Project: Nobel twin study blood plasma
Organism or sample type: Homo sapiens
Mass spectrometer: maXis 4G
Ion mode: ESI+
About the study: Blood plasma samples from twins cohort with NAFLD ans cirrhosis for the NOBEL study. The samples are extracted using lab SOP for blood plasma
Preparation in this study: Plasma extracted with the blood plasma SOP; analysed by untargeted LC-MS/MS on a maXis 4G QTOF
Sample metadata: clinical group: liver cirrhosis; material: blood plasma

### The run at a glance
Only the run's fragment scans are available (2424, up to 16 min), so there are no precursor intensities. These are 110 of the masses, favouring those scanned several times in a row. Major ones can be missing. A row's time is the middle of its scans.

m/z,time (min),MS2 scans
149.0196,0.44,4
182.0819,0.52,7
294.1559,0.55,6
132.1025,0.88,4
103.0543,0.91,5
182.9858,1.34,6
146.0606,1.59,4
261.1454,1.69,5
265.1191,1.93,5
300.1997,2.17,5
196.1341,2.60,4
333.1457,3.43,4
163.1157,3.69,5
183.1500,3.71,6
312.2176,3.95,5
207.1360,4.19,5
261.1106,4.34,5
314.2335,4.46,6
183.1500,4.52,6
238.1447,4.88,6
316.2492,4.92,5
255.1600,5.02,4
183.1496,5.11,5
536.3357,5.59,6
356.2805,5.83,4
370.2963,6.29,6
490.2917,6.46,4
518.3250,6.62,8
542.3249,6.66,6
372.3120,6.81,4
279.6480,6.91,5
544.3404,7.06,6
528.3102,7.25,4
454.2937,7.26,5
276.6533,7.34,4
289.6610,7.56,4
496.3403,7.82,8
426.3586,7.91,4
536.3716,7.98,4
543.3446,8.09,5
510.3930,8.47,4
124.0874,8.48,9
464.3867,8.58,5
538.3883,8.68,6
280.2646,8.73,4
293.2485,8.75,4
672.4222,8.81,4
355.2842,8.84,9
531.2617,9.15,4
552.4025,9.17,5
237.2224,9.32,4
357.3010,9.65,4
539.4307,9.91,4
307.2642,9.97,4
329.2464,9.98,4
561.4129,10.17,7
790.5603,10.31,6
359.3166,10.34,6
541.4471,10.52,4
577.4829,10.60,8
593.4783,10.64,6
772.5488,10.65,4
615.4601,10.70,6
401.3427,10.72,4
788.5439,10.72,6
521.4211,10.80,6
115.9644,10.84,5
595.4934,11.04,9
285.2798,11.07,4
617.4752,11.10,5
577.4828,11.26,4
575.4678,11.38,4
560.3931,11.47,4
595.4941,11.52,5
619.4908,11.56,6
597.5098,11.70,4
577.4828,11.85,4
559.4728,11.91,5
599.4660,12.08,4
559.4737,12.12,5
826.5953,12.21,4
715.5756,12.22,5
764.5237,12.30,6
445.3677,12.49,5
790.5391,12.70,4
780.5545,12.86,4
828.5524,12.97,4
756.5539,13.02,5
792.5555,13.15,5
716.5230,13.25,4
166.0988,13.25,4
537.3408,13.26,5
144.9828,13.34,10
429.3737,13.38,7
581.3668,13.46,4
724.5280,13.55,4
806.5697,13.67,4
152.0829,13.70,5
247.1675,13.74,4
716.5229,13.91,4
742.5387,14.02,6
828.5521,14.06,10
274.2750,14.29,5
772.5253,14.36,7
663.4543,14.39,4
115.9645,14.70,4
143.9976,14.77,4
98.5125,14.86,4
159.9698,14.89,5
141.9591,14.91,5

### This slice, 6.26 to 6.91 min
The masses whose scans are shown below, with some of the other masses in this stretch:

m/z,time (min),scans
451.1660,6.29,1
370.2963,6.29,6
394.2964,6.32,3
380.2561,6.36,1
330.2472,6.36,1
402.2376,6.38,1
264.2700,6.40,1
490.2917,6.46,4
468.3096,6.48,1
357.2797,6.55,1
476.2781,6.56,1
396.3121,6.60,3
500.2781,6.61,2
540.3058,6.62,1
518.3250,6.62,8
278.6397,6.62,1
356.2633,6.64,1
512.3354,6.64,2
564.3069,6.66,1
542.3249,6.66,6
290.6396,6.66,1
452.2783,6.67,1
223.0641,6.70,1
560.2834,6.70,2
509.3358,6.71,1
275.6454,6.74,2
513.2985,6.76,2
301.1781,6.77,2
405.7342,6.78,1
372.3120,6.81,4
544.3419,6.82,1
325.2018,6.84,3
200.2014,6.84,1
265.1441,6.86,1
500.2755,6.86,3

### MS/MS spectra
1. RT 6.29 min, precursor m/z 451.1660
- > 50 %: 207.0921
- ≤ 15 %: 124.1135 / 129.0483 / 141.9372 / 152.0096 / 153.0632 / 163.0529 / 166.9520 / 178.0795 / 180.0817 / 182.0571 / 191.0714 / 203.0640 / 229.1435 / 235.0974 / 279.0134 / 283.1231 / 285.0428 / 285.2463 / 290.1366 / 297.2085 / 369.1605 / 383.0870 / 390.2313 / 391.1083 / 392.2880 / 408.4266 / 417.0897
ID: Likely formula C23H23ClN6O2 ([M+H]+, ion C23H24ClN6O2+). (p = 0.80).
Fragment ions: 391.1083 C20H16ClN6O+; 369.1605 C19H22ClN6+; 285.0428 C15H10ClN2O2+; 207.0921 C14H11N2+; 180.0817 C13H10N+; 163.0529 C7H12ClO2+
Ranked candidates for C23H23ClN6O2 [M+H]+: CCCCc1nc(Cl)c(C(=O)OC)n1Cc1ccc(-c2ccccc2-c2nn[nH]n2)cc1 0.18; CCCCC(O)c1nc(Cl)c(C=O)n1Cc1ccc(-c2ccccc2-c2nn[nH]n2)cc1 (in silico) 0.06; CCCCc1nc(Cl)c(C(=O)OC)n1Cc1ccc(-c2ccccc2-n2cnnn2)cc1 0.04; none of these 0.72

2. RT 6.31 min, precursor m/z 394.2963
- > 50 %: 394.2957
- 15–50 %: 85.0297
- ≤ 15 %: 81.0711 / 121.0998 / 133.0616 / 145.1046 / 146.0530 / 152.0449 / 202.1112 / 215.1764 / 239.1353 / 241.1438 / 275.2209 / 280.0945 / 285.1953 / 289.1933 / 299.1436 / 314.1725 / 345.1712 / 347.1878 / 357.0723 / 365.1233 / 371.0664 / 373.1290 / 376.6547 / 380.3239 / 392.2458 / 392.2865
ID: Ion formula probably C23H40NO4+. A better scan would help confirm this.

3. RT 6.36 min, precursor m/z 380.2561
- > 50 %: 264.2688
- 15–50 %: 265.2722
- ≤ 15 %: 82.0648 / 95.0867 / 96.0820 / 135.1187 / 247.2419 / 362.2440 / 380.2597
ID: The ion is C18H39NO5P+. Some main peaks are unassigned, so the spectrum may be mixed.

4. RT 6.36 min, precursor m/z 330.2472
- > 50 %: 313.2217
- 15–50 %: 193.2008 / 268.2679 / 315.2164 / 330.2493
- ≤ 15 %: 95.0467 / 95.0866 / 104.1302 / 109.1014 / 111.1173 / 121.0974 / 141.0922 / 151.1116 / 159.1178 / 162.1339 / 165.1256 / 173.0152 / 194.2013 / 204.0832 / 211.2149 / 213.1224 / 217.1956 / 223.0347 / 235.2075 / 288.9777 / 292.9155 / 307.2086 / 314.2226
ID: Ion formula probably C18H36NO2S+. A better scan would help confirm this. (p = 0.75).
Fragment ions: 330.2493 precursor; 313.2217 C18H33O2S+; 235.2075 C16H27O+; 217.1956 C16H25+; 159.1178 C12H15+; 151.1116 C10H15O+; 141.0922 C8H13O2+; 111.1173 C8H15+; 109.1014 C8H13+; 95.0866 C7H11+

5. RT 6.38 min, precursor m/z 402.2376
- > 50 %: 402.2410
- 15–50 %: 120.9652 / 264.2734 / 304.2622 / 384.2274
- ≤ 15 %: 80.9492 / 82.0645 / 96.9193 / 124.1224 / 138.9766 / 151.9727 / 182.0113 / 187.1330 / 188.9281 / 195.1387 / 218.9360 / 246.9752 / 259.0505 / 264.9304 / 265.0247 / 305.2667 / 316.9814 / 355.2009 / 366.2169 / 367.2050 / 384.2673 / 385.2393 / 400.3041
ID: Tentatively the lipid SPBP 18:1;O2 (C18H38NO5P, [M+Na]+).

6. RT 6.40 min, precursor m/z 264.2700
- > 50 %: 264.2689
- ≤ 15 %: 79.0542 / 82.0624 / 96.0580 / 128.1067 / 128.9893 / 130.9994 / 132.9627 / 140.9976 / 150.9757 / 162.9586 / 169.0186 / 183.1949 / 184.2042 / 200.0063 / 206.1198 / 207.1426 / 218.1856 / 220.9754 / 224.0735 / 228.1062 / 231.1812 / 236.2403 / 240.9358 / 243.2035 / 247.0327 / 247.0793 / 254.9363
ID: Ion formula probably C18H34N+. A better scan would help confirm this.

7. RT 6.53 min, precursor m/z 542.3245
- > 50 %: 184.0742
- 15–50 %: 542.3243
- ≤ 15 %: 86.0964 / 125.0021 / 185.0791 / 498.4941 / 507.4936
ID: The ion is C28H49NO7P+. (p = 1.00).
Fragment ions: 542.3243 precursor; 184.0742 C5H15NO4P+

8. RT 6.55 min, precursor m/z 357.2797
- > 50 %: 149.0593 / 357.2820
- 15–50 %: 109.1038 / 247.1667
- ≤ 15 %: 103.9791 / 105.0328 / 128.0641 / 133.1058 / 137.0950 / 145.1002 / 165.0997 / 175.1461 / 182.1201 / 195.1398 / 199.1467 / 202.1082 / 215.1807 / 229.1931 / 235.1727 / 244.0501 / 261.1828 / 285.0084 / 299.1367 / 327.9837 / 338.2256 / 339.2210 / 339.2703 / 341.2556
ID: Ion formula probably C24H37O2+. (p = 0.55).
Fragment ions: 357.2820 precursor; 339.2703 C24H35O+; 215.1807 C16H23+; 149.0593 C9H9O2+; 105.0328 C7H5O+

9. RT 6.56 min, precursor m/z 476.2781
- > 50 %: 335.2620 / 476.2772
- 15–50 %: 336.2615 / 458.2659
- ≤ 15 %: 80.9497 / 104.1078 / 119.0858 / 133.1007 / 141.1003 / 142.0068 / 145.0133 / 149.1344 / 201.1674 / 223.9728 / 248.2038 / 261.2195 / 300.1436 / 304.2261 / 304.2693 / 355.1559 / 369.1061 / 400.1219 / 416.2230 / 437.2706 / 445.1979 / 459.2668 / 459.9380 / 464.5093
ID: Ion formula probably C23H43NO7P+.

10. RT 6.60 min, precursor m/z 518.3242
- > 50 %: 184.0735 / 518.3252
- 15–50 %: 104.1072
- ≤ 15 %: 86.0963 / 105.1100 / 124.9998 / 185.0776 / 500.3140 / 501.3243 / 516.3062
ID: Fragments are those of a lysophosphatidylcholine. Mass fits LPC 18:3, C26H48NO7P, as [M+H]+. The chain is known only by its carbons and double bonds.
Fragment ions: 518.3252 precursor; 500.3140 C26H47NO6P+; 184.0735 C5H15NO4P+; 124.9998 C2H6O4P+; 104.1072 C5H14NO+; 86.0963 C5H12N+

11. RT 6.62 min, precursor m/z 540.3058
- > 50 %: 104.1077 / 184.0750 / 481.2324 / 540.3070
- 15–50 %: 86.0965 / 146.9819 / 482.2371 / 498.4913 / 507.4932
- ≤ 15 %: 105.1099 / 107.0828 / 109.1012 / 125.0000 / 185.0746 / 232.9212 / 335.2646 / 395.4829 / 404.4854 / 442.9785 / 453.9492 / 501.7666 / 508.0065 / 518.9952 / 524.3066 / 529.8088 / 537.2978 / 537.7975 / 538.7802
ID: Elutes with scan 10, and the two masses fit one molecule, C26H48NO7P, as [M+H]+ there and [M+Na]+ here. Tentatively the lipid LPC 18:3 (C26H48NO7P, [M+Na]+). A better scan would help confirm this. (p = 0.53).
Fragment ions: 540.3070 precursor; 481.2324 C23H39NaO7P+; 146.9819 C2H5NaO4P+; 109.1012 C8H13+; 104.1077 C5H14NO+; 86.0965 C5H12N+

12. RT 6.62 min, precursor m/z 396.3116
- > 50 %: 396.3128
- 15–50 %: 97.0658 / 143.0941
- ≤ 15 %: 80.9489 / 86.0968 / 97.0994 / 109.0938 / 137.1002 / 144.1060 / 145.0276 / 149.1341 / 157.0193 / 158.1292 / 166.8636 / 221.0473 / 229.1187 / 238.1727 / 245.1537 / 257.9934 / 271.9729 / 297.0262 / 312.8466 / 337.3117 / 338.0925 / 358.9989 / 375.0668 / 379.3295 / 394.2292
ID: Ion formula probably C23H42NO4+.

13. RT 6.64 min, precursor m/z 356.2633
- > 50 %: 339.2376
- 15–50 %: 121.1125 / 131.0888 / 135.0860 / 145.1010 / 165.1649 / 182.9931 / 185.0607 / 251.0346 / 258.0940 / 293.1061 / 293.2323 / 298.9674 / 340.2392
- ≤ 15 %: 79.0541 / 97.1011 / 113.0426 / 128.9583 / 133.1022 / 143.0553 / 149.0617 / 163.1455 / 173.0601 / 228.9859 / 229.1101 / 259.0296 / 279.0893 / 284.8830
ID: Mass differences fit NH3 to 339.2376. Ranked ion formulas (unconfirmed): C20H38NO2S+ 0.55. Top candidate: [M+H]+ of C20H37NO2S. If C20H38NO2S+: fragments: 339.2376 C20H35O2S+, 165.1649 C12H21+, 145.1010 C11H13+, 133.1022 C10H13+, 131.0888 C7H15S+, 113.0426 C6H9S+, 97.1011 C7H13+, 79.0541 C6H7+. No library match.

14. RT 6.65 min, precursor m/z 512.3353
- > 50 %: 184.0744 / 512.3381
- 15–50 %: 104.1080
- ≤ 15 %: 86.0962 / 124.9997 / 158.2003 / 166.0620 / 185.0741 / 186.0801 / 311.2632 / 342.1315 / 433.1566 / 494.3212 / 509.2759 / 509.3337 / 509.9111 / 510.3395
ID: Tentatively the lipid LPC 16:0;O (C24H50NO8P, [M+H]+). (p = 0.74).
Fragment ions: 512.3381 precursor; 184.0744 C5H15NO4P+; 124.9997 C2H6O4P+; 104.1080 C5H14NO+; 86.0962 C5H12N+

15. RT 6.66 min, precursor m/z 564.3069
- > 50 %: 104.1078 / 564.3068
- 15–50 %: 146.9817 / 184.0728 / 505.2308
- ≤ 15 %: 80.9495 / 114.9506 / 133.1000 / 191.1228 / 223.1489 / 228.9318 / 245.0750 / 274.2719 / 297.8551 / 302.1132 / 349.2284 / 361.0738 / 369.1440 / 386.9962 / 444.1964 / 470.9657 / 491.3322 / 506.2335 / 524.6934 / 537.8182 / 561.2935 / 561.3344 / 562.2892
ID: Probably LPC 20:5, C28H48NO7P, as [M+Na]+. (p = 0.79).
Fragment ions: 564.3068 precursor; 369.1440 C16H27NaO6P+; 302.1132 C11H22NNaO5P+; 223.1489 C17H19+; 146.9817 C2H5NaO4P+; 104.1078 C5H14NO+

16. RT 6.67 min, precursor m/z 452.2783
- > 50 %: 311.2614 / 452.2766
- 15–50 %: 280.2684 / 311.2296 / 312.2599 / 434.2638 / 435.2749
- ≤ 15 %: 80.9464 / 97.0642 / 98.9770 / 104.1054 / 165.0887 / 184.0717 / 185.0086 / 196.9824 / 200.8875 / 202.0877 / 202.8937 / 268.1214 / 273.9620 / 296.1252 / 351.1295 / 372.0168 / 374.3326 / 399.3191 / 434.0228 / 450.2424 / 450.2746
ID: Ion formula probably C21H43NO7P+.

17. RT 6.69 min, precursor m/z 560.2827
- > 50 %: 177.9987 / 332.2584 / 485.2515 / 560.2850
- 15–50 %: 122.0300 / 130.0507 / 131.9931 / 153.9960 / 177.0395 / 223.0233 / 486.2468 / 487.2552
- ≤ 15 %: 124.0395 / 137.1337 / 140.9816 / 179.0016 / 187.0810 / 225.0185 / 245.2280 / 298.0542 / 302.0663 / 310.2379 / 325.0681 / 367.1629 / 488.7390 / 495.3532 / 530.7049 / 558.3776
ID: Mass differences fit C2H5NO2 to 485.2515. By mass alone: 137.1337 C10H17+, 130.0507 C5H8NO3+. No confident formula. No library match.

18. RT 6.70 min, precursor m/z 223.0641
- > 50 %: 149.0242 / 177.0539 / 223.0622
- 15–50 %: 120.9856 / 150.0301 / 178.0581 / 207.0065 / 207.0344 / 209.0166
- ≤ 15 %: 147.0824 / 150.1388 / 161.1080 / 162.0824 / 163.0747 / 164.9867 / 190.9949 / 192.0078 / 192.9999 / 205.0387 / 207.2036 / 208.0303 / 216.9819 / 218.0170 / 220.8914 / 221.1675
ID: Reads as calcium adduct ion (CaC10H15O3+). (p = 0.80)

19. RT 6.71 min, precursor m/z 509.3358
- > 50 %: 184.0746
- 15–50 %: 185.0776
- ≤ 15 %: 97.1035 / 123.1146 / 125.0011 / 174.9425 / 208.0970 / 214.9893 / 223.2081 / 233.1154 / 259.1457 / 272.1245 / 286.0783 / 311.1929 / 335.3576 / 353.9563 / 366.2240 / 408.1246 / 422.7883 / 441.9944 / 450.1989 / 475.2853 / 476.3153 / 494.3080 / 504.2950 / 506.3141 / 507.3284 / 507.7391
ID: Likely formula C24H49N2O7P ([M+H]+, ion C24H50N2O7P+). (p = 0.74).
Fragment ions: 184.0746 C5H15NO4P+; 125.0011 C2H6O4P+
Ranked candidates for C24H49N2O7P [M+H]+: CCCCCCCCCCCCCCCC(=O)NC(COP(=O)([O-])OCC[N+](C)(C)C)C(=O)O 0.25; none of these 0.75

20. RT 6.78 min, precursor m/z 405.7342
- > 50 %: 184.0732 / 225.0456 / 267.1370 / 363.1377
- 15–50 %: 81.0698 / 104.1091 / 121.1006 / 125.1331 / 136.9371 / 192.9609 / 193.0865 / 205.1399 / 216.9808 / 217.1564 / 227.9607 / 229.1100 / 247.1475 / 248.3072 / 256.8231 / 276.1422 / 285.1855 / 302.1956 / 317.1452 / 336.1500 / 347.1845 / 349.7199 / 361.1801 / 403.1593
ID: By mass alone: 125.1331 C9H17+, 81.0698 C6H9+. No confident formula. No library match.

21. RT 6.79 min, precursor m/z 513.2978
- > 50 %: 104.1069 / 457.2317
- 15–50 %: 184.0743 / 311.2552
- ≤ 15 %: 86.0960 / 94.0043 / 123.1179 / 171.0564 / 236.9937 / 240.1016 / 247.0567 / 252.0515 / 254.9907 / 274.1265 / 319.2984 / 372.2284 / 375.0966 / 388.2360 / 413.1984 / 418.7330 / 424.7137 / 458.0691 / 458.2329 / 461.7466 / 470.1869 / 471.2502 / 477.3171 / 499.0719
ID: By mass alone: 123.1179 C9H15+, 104.1069 C5H14NO+, 86.0960 C5H12N+. Often a marker: 104.1069 (choline); isomers are possible. No confident formula. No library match.

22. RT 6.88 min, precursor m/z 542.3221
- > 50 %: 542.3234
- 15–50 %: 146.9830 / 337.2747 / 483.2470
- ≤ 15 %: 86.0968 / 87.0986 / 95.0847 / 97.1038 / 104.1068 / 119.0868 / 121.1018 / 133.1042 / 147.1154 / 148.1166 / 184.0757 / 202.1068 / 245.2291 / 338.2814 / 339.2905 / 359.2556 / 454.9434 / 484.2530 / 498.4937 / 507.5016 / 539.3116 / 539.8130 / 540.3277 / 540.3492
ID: This mass peaks at the same time as that of scan 15, and together they fit one molecule, C28H48NO7P, as [M+Na]+ there and [M+H]+ here. Without that clue: Likely formula C26H50NO7P ([M+Na]+, ion C26H50NNaO7P+). (p = 0.93).
Fragment ions: 542.3234 precursor; 483.2470 C23H41NaO7P+; 359.2556 C21H36NaO3+; 339.2905 C21H39O3+; 337.2747 C21H37O3+; 202.1068 C9H16NO4+; 184.0757 C12H10NO+; 146.9830 C2H5NaO4P+; 121.1018 C9H13+; 119.0868 C9H11+; 104.1068 C5H14NO+; 86.0968 C5H12N+

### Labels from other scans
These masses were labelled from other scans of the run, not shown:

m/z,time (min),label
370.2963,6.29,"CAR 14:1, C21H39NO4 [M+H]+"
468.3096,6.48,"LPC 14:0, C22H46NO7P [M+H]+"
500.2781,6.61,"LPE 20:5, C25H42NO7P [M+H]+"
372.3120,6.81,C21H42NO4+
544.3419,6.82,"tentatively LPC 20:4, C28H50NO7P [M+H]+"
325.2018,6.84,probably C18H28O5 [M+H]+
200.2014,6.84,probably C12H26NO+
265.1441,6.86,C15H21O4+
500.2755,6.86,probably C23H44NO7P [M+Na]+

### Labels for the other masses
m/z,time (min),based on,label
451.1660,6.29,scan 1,probably C23H23ClN6O2 [M+H]+
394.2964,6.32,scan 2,tentatively C23H40NO4+
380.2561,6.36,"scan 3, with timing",probably [M+H]+ of the molecule that gives 402.2376 (tentatively SPBP 18:1;O2)
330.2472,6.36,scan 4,tentatively C18H36NO2S+
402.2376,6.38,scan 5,"tentatively SPBP 18:1;O2, C18H38NO5P [M+Na]+"
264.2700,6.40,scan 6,tentatively C18H34N+
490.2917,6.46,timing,probably [M+Na]+ of the molecule that gives 468.3096 (LPC 14:0)
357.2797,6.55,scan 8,tentatively C24H37O2+
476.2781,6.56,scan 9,tentatively C23H43NO7P+
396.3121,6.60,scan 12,tentatively C23H42NO4+
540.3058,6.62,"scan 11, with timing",probably [M+Na]+ of the molecule that gives 518.3250 (LPC 18:3)
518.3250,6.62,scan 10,"LPC 18:3, C26H48NO7P [M+H]+"
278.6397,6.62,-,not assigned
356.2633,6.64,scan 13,not assigned
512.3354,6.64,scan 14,"tentatively LPC 16:0;O, C24H50NO8P [M+H]+"
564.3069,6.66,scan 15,"likely LPC 20:5, C28H48NO7P [M+Na]+"
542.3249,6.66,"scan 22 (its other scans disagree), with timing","probably C26H50NO7P [M+Na]+, though it may just be [M+H]+ of the molecule that gives 564.3069 (likely LPC 20:5)"
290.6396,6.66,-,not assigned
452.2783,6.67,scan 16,tentatively C21H43NO7P+
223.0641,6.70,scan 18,probably a calcium adduct ion
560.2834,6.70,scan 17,not assigned
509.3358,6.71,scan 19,probably C24H49N2O7P [M+H]+
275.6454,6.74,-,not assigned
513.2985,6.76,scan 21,not assigned
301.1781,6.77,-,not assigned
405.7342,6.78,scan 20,not assigned

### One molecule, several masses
- At 6.38 min, 2 masses probably come from one molecule, tentatively SPBP 18:1;O2 (C18H38NO5P): 402.2376 [M+Na]+ and 380.2561 [M+H]+.
- At 6.48 min, 2 masses probably come from one molecule, LPC 14:0 (C22H46NO7P): 468.3096 [M+H]+ and 490.2917 [M+Na]+.
- At 6.62 min, 2 masses probably come from one molecule, LPC 18:3 (C26H48NO7P): 518.3250 [M+H]+ and 540.3058 [M+Na]+.